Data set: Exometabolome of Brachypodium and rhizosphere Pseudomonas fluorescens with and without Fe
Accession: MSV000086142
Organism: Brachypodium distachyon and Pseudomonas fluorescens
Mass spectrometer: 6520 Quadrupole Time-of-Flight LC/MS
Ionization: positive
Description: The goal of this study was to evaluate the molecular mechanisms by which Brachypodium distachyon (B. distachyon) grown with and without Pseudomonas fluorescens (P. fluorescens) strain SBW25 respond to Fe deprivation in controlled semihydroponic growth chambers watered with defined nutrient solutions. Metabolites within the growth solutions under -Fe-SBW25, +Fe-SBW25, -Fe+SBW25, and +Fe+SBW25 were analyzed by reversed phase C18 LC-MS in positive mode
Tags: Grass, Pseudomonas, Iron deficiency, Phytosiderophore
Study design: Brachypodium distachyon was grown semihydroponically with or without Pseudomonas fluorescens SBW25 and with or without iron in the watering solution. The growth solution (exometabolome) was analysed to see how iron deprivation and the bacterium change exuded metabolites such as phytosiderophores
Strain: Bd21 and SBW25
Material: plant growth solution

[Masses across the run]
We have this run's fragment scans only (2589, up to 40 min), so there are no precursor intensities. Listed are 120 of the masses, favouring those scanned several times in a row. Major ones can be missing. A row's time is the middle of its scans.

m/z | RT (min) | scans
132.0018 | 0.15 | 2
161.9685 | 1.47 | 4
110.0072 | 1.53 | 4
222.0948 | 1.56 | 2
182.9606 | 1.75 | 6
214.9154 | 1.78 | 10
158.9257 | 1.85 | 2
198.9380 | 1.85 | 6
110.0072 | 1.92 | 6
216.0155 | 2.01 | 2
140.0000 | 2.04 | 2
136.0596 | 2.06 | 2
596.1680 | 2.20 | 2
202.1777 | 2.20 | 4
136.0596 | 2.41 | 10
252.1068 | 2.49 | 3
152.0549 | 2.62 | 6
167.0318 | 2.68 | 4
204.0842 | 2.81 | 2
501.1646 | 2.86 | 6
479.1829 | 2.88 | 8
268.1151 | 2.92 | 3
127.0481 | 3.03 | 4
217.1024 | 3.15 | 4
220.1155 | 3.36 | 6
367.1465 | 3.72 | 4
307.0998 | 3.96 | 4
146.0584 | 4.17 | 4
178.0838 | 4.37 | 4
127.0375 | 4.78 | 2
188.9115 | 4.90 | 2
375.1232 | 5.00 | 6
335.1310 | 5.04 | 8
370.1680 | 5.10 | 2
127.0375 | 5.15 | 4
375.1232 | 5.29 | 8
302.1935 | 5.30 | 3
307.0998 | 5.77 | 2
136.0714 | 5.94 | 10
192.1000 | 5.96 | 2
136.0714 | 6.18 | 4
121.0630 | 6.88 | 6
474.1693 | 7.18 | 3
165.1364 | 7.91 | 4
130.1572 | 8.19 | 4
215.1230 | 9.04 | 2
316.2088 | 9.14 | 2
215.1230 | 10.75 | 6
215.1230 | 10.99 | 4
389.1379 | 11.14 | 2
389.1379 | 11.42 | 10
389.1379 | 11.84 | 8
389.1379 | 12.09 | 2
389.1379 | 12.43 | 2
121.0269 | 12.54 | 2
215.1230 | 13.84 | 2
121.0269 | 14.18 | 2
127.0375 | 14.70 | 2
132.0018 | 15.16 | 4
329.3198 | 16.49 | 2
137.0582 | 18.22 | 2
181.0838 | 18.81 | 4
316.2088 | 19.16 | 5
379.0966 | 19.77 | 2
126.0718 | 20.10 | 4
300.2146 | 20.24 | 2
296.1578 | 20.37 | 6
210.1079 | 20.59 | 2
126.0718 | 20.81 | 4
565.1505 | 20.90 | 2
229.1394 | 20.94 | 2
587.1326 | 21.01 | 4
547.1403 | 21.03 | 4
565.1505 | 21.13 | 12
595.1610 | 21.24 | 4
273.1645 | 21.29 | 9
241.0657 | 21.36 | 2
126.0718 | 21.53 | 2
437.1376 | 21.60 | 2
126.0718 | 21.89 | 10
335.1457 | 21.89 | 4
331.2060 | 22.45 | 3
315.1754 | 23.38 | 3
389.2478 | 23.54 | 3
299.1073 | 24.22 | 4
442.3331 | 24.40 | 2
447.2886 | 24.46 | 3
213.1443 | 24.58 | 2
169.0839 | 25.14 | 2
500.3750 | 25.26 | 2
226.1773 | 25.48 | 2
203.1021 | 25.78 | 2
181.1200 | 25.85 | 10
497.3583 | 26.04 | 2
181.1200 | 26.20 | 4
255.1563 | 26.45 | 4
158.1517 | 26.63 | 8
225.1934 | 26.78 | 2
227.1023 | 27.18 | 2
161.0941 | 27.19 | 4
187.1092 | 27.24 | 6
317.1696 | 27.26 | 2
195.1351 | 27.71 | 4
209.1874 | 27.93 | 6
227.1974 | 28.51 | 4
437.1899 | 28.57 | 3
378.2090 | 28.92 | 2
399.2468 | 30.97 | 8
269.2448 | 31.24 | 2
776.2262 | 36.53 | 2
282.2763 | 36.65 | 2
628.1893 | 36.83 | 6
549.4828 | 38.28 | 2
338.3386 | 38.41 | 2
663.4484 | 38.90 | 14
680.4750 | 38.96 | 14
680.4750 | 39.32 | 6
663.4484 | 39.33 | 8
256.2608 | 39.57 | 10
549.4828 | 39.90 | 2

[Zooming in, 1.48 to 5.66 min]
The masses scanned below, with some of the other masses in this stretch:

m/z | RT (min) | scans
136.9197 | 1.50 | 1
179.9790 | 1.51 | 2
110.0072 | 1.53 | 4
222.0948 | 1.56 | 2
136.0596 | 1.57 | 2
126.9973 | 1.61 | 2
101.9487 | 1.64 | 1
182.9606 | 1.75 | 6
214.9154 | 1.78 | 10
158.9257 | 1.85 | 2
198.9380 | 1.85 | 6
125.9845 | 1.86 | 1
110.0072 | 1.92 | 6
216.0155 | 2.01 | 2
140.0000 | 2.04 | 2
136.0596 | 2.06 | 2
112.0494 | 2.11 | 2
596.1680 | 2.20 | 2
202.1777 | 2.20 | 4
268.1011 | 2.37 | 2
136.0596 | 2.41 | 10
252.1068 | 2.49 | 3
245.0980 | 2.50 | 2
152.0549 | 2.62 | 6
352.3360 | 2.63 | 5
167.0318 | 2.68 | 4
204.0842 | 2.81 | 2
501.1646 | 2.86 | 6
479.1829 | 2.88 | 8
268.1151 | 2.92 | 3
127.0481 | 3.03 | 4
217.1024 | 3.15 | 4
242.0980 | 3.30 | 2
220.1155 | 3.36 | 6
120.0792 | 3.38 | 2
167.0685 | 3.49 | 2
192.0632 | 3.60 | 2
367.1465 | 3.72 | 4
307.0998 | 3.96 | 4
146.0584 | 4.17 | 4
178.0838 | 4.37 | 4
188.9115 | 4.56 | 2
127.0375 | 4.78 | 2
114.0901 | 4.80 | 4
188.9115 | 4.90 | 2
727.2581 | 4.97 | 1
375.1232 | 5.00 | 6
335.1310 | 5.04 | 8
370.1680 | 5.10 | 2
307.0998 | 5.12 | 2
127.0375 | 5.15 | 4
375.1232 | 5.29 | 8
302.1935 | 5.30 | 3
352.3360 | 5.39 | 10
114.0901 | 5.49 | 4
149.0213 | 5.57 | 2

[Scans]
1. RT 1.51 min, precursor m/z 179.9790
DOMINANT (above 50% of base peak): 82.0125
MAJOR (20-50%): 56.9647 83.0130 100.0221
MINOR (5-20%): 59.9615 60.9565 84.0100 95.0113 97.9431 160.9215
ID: Neutral losses: SO3 to 100.0221. Formula: undetermined. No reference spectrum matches.

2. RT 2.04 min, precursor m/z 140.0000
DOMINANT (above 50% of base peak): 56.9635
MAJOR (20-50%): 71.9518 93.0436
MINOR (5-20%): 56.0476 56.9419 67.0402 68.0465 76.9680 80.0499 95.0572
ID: Formula: undetermined. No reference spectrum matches.

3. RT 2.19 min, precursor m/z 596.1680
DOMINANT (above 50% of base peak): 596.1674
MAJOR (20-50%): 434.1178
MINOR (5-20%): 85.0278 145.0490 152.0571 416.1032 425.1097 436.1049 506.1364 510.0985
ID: Neutral losses: C6H10O5 to 434.1178, C6H12O6 to 416.1032. Small ions: 85.0278 C4H5O2+. Formula: undetermined. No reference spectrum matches.

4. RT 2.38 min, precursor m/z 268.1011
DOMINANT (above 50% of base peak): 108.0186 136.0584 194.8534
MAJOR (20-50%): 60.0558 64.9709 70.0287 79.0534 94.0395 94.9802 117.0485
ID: Small ions: 79.0534 C6H7+, 70.0287 C3H4NO+. Formula: undetermined. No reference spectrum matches.

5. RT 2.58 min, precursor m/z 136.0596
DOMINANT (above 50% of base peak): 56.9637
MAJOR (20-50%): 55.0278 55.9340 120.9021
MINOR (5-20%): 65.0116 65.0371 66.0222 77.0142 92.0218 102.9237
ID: Best ion formula, uncertain: C4H10NO4+. A better scan would help confirm this. Much of the strong signal is not assigned to this ion.

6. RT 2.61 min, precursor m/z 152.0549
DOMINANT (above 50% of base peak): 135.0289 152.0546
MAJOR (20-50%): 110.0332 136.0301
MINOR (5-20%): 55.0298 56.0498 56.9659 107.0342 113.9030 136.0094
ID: Ion formula C5H6N5O+; adduct and structure open. A better scan would help confirm this. Estimated probability 0.97.
Annotated peaks: 56.0498 = C3H6N+ loss of C2N4O | 107.0342 = C4H3N4+ loss of CH3NO | 110.0332 = C4H4N3O+ loss of CH2N2 | 135.0289 = C5H3N4O+ loss of NH3 | 152.0546 = C5H6N5O+ precursor

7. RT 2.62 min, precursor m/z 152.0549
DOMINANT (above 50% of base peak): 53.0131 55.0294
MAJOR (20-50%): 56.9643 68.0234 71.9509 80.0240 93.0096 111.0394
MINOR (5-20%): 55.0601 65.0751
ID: Ion formula C5H6N5O+; adduct and structure open. A better scan would help confirm this. Estimated probability 0.96.
Annotated peaks: 53.0131 = C2HN2+ loss of C3H5N3O | 55.0294 = C2H3N2+ loss of C3H3N3O | 80.0240 = C3H2N3+ loss of C2H4N2O

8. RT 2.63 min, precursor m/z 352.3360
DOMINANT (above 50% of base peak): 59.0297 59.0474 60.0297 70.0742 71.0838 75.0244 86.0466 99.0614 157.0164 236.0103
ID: Formula: undetermined. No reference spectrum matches.

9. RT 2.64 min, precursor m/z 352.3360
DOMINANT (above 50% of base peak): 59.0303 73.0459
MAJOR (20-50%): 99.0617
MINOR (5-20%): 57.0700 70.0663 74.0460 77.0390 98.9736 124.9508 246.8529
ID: Small ions: 57.0700 C4H9+. Formula: undetermined. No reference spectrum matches.

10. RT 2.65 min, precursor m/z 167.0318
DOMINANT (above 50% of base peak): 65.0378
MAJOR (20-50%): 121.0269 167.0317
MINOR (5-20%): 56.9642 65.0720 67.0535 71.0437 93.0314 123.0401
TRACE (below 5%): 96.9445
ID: Likely formula C8H6O4 ([M+H]+, ion C8H7O4+). Estimated probability 0.78.
Annotated peaks: 65.0378 = C5H5+ loss of C3H2O4 | 67.0535 = C5H7+ loss of C3O4 | 121.0269 = C7H5O2+ loss of CH2O2 | 167.0317 = C8H7O4+ precursor

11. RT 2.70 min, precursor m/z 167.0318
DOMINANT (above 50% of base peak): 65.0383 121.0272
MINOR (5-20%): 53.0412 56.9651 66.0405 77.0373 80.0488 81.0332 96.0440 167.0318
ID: Best ion formula, uncertain: C8H7O4+. A better scan would help confirm this. Estimated probability 0.76.
Annotated peaks: 65.0383 = C5H5+ loss of C3H2O4 | 77.0373 = C6H5+ loss of C2H2O4 | 81.0332 = C5H5O+ loss of C3H2O3 | 121.0272 = C7H5O2+ loss of CH2O2 | 167.0318 = C8H7O4+ precursor

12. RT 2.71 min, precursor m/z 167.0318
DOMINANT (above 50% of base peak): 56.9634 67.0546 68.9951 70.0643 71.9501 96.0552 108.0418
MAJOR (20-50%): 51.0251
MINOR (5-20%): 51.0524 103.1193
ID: Small ions: 67.0546 C5H7+. Formula: undetermined. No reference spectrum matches.

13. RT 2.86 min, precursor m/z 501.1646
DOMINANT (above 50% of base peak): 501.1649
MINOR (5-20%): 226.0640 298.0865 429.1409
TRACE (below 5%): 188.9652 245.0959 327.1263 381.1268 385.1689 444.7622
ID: [M+Na]+ of C19H30N2O12; best candidate, uncertain: (NAG)(anNAM)-None, CC(=O)NC1C(OC2C3COC(O3)C(NC(C)=O)C2OC(C)C(=O)O)OC(CO)C(O)C1O. A better scan would help confirm this. Estimated probability 0.50.
Annotated peaks: 298.0865 = C11H17NNaO7+ | 327.1263 = C12H23O10+ loss of C7H7N2NaO2 | 381.1268 = C17H21N2O8+ | 385.1689 = C15H29O11+ loss of C4HN2NaO | 501.1649 = C19H30N2NaO12+ precursor
Structure candidates for C19H30N2O12 [M+Na]+, most likely first: (NAG)(anNAM)-None, CC(=O)NC1C(OC2C3COC(O3)C(NC(C)=O)C2OC(C)C(=O)O)OC(CO)C(O)C1O, p=50% | not listed, p=50%

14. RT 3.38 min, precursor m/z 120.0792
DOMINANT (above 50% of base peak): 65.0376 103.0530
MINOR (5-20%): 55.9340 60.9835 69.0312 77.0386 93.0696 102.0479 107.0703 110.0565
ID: Best ion formula, uncertain: C8H10N+. A better scan would help confirm this. Estimated probability 0.85.
Annotated peaks: 65.0376 = C5H5+ loss of C3H5N | 77.0386 = C6H5+ loss of C2H5N | 93.0696 = C7H9+ loss of HCN | 103.0530 = C8H7+ loss of NH3

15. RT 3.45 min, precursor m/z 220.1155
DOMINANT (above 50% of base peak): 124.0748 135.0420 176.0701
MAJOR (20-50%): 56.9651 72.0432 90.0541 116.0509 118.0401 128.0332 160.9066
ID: Best ion formula, uncertain: C9H18NO5+.

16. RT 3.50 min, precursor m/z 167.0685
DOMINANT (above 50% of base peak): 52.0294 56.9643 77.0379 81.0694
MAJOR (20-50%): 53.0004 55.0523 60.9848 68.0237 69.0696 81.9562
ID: Likely formula C9H10O3 ([M+H]+, ion C9H11O3+). Much of the strong signal is not assigned to this ion.

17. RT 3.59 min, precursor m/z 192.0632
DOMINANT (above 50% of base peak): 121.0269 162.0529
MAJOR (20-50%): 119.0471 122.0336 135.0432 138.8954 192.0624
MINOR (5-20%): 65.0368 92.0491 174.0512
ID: Best ion formula, uncertain: C10H10NO3+. A better scan would help confirm this. Estimated probability 0.70.
Annotated peaks: 92.0491 = C6H6N+ loss of C4H4O3 | 119.0471 = C8H7O+ loss of C2H3NO2 | 121.0269 = C7H5O2+ loss of C3H5NO | 135.0432 = C8H7O2+ loss of C2H3NO | 162.0529 = C9H8NO2+ loss of CH2O | 192.0624 = C10H10NO3+ precursor

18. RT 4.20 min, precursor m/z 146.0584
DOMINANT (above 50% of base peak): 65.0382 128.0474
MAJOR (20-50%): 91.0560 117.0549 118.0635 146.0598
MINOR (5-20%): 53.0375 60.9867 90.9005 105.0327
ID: Ion formula C9H8NO+; adduct and structure open. Estimated probability 1.00.
Annotated peaks: 53.0375 = C4H5+ loss of C5H3NO | 65.0382 = C5H5+ loss of C4H3NO | 105.0327 = C7H5O+ loss of C2H3N | 118.0635 = C8H8N+ loss of CO | 128.0474 = C9H6N+ loss of H2O | 146.0598 = C9H8NO+ precursor

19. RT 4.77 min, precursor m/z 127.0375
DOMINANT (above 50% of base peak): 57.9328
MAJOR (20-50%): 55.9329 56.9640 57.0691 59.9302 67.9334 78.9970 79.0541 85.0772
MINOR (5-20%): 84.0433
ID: Best ion formula, uncertain: C6H7O3+. A better scan would help confirm this. Much of the strong signal is not assigned to this ion.

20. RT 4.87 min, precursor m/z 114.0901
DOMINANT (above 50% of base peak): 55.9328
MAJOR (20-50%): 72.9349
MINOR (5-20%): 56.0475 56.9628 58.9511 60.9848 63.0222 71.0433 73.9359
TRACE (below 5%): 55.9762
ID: Reads as inorganic or metal-containing ion. Estimated probability 0.80.

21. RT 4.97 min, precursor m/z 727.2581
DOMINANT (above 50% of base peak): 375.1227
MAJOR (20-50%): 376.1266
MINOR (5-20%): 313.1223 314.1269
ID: Likely formula C14H24O10 ([2M+Na]+, ion C28H48NaO20+). Another ion of the same compound would help confirm this. Estimated probability 0.76.
Annotated peaks: 313.1223 = C13H22NaO7+ | 375.1227 = C14H24NaO10+

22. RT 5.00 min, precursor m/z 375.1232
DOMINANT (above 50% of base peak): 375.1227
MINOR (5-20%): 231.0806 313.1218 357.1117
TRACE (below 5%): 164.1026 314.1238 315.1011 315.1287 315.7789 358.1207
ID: Elutes with scan 21, and together they fit one molecule, C14H24O10, as [2M+Na]+ there and [M+Na]+ here. So this ion is probably C14H24NaO10+.
Annotated peaks: 231.0806 = C8H16NaO6+ loss of C6H8O4 | 313.1218 = C13H22NaO7+ loss of CH2O3 | 315.1011 = C12H20NaO8+ loss of C2H4O2 | 357.1117 = C14H22NaO9+ loss of H2O | 375.1227 = C14H24NaO10+ precursor
Structure candidates for C14H24O10 [M+Na]+, most likely first: CCOC1OC(COC(=O)CC(C)(O)CC(=O)O)C(O)C(O)C1O, p=11% | CCOC1OC(CO)C(OC(=O)CC(C)(O)CC(=O)O)C(O)C1O, p=3% | not listed, p=86%

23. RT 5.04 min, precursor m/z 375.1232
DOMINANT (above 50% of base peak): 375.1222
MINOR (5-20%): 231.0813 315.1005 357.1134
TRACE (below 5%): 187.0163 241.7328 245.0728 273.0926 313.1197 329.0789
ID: Elutes with scan 21, and the two masses fit one molecule, C14H24O10, as [2M+Na]+ there and [M+Na]+ here. So this ion is probably C14H24NaO10+.
Annotated peaks: 231.0813 = C8H16NaO6+ loss of C6H8O4 | 273.0926 = C10H18NaO7+ loss of C4H6O3 | 315.1005 = C12H20NaO8+ loss of C2H4O2 | 357.1134 = C14H22NaO9+ loss of H2O | 375.1222 = C14H24NaO10+ precursor
Structure candidates for C14H24O10 [M+Na]+, most likely first: CCOC1OC(COC(=O)CC(C)(O)CC(=O)O)C(O)C(O)C1O, p=30% | CCOC1OC(CO)C(OC(=O)CC(C)(O)CC(=O)O)C(O)C1O, p=5% | not listed, p=65%

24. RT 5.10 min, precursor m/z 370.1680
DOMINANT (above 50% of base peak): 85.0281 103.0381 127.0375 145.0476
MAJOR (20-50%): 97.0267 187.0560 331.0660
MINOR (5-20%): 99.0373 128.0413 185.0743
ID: Likely formula C14H24O10 ([M+NH4]+, ion C14H28NO10+). Estimated probability 0.94. Likely class: Saccharolipids.
Annotated peaks: 85.0281 = C4H5O2+ | 97.0267 = C5H5O2+ | 103.0381 = C4H7O3+ | 127.0375 = C6H7O3+ | 145.0476 = C6H9O4+
Structure candidates for C14H24O10 [M+NH4]+, most likely first: CCOC1OC(COC(=O)CC(C)(O)CC(=O)O)C(O)C(O)C1O, p=23% | CCOC1OC(CO)C(OC(=O)CC(C)(O)CC(=O)O)C(O)C1O, p=7% | not listed, p=70%

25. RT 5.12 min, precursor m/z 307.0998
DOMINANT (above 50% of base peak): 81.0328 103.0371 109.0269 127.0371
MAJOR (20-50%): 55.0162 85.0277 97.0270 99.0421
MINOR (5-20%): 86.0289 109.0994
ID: Ion formula C12H19O9+; adduct and structure open. Estimated probability 1.00.
Annotated peaks: 81.0328 = C5H5O+ | 85.0277 = C4H5O2+ | 97.0270 = C5H5O2+ | 103.0371 = C4H7O3+ | 109.0269 = C6H5O2+ loss of C6H14O7 | 109.0994 = C8H13+ loss of C4H6O9 | 127.0371 = C6H7O3+ loss of C6H12O6

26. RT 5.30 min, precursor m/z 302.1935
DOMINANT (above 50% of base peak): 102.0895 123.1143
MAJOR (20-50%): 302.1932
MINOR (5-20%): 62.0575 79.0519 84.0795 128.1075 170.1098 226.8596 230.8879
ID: Likely formula C15H27NO5 ([M+H]+, ion C15H28NO5+). A better scan would help confirm this. Estimated probability 0.77.
Annotated peaks: 84.0795 = C5H10N+ | 102.0895 = C5H12NO+ | 302.1932 = C15H28NO5+ precursor
Structure candidates for C15H27NO5 [M+H]+, most likely first: CC1(C)CC(OC(=O)CCC(=O)O)CC(C)(C)N1CCO, p=16% | not listed, p=84%

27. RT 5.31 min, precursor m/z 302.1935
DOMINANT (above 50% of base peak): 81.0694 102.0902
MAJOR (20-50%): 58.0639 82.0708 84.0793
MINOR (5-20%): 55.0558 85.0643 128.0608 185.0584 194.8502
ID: Likely formula C15H27NO5 ([M+H]+, ion C15H28NO5+). Estimated probability 0.79.
Annotated peaks: 58.0639 = C3H8N+ | 81.0694 = C6H9+ | 84.0793 = C5H10N+ | 85.0643 = C5H9O+ | 102.0902 = C5H12NO+ | 128.0608 = C10H8+•
Structure candidates for C15H27NO5 [M+H]+, most likely first: CC1(C)CC(OC(=O)CCC(=O)O)CC(C)(C)N1CCO, p=14% | CCON1C(C)(C)CC(OC(=O)CCC(=O)O)CC1(C)C, p=4% | not listed, p=82%

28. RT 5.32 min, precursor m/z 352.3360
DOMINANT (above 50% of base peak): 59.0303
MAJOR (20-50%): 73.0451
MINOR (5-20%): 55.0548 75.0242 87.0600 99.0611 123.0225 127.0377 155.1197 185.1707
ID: Small ions: 55.0548 C4H7+. Formula: undetermined. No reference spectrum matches.

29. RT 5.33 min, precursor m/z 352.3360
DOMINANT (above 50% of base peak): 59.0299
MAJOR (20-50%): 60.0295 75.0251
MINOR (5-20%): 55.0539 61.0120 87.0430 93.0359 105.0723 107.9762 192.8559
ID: Small ions: 87.0430 C4H7O2+, 55.0539 C4H7+. Formula: undetermined. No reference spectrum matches.

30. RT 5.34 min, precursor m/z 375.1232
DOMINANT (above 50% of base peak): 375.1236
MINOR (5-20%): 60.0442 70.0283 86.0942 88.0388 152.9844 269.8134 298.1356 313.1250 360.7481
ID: Best ion formula, uncertain: C14H24NaO10+. A better scan would help confirm this.

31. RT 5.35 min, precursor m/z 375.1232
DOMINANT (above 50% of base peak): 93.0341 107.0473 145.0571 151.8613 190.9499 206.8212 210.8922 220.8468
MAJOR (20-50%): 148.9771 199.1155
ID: Best ion formula, uncertain: C14H24NaO10+. A better scan would help confirm this. Much of the strong signal is not assigned to this ion.

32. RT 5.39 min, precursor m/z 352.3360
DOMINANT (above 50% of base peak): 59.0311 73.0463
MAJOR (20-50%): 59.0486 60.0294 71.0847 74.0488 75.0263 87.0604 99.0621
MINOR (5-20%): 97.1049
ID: Small ions: 71.0847 C5H11+, 59.0486 C3H7O+. Formula: undetermined. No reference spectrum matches.

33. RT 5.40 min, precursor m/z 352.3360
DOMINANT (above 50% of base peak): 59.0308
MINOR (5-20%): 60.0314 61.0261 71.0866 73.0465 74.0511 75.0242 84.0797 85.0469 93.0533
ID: Small ions: 93.0533 C3H9O3+, 84.0797 C5H10N+. Formula: undetermined. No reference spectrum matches.

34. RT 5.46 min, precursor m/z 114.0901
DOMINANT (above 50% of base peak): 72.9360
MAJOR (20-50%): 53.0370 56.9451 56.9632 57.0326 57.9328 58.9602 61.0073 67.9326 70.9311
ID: Best ion formula, uncertain: C6H12NO+. Much of the strong signal is not assigned to this ion.

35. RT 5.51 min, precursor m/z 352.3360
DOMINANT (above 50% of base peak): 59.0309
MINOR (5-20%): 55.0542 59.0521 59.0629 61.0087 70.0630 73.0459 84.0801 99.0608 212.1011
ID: Small ions: 84.0801 C5H10N+, 55.0542 C4H7+. Formula: undetermined. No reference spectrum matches.

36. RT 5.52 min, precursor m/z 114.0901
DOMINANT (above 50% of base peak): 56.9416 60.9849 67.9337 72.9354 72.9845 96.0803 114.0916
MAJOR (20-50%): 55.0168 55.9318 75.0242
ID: Best ion formula, uncertain: C6H12NO+. Much of the strong signal is not assigned to this ion.

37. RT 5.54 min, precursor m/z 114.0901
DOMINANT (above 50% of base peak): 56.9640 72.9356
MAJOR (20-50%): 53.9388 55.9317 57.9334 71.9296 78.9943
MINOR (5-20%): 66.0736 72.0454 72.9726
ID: Reads as inorganic or metal-containing ion. Estimated probability 0.80.

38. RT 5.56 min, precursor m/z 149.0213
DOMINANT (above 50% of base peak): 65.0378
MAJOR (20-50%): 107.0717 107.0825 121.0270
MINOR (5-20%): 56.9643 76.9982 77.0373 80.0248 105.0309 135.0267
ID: Best ion formula, uncertain: C8H5O3+. Much of the strong signal is not assigned to this ion.

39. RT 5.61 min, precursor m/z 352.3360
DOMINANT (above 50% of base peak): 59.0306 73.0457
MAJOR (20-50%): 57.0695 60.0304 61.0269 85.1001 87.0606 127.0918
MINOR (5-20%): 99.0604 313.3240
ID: Small ions: 85.1001 C6H13+, 61.0269 C2H5O2+, 57.0695 C4H9+. Formula: undetermined. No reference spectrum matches.

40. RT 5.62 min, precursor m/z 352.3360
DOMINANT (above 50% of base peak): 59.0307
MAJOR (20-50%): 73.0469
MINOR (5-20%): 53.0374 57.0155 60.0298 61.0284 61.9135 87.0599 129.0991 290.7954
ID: Small ions: 61.0284 C2H5O2+, 53.0374 C4H5+. Formula: undetermined. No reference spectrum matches.

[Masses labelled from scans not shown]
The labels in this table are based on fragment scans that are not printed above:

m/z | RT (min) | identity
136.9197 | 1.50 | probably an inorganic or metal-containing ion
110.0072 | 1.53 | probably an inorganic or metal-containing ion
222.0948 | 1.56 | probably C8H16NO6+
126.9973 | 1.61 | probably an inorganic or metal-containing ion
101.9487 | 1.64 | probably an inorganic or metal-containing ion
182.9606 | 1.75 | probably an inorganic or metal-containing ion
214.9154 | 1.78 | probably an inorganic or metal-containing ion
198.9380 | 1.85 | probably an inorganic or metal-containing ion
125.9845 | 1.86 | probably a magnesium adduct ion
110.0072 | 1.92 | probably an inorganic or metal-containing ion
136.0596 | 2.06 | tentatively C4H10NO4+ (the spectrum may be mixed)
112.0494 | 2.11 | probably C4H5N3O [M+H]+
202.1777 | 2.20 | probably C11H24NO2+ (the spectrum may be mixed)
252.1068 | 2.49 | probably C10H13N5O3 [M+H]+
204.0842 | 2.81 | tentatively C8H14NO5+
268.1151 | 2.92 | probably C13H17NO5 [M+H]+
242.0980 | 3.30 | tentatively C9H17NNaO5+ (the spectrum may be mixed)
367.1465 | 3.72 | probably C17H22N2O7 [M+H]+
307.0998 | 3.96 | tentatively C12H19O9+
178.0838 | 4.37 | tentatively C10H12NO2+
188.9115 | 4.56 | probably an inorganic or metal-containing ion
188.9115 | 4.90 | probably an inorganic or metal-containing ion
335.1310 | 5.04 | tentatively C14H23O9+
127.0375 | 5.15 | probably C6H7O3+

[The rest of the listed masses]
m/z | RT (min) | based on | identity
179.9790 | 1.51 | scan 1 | unassigned
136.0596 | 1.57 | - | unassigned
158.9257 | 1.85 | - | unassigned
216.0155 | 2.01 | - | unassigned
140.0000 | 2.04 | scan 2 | unassigned
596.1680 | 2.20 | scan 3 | unassigned
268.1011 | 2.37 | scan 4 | unassigned
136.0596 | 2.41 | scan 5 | tentatively C4H10NO4+ (the spectrum may be mixed)
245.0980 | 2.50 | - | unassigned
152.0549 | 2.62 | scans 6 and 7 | probably C5H6N5O+
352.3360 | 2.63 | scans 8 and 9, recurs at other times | unassigned (perhaps background, or a peak's tail)
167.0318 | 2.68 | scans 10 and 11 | probably C8H6O4 [M+H]+
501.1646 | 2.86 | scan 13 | tentatively (NAG)(anNAM)-None, C19H30N2O12 [M+Na]+
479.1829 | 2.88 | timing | probably [M+H]+ of the molecule that gives 501.1646 (tentatively (NAG)(anNAM)-None)
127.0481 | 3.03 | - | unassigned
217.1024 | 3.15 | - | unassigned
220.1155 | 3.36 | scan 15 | tentatively C9H18NO5+
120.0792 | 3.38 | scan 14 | tentatively C8H10N+
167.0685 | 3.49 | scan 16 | probably C9H10O3 [M+H]+ (the spectrum may be mixed)
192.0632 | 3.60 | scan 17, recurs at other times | tentatively C10H10NO3+ (perhaps background, or a peak's tail)
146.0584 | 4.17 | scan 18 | C9H8NO+
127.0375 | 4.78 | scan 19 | tentatively C6H7O3+ (the spectrum may be mixed)
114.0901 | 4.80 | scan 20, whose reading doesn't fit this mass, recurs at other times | unassigned (perhaps background, or a peak's tail)
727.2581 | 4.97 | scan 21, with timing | probably [2M+Na]+ of the molecule that gives 375.1232 (C14H24O10)
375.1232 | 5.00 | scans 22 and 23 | probably C14H24O10 [M+Na]+
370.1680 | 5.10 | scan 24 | probably C14H24O10 [M+NH4]+
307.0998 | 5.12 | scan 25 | C12H19O9+
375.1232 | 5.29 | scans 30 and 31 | tentatively C14H24NaO10+
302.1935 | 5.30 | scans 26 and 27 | probably C15H27NO5 [M+H]+
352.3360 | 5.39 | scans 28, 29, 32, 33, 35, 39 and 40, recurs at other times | unassigned (perhaps background, or a peak's tail)
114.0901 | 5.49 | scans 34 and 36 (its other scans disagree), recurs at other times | tentatively C6H12NO+ (the spectrum may be mixed) (perhaps background, or a peak's tail)
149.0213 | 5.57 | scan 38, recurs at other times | tentatively C8H5O3+ (the spectrum may be mixed) (perhaps background, or a peak's tail)

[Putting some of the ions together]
- At 2.86 min, 2 masses probably come from one molecule, tentatively (NAG)(anNAM)-None (C19H30N2O12): 501.1646 [M+Na]+ and 479.1829 [M+H]+.
- At 5.00 min, 2 masses probably come from one molecule, C14H24O10: 375.1232 [M+Na]+ and 727.2581 [2M+Na]+.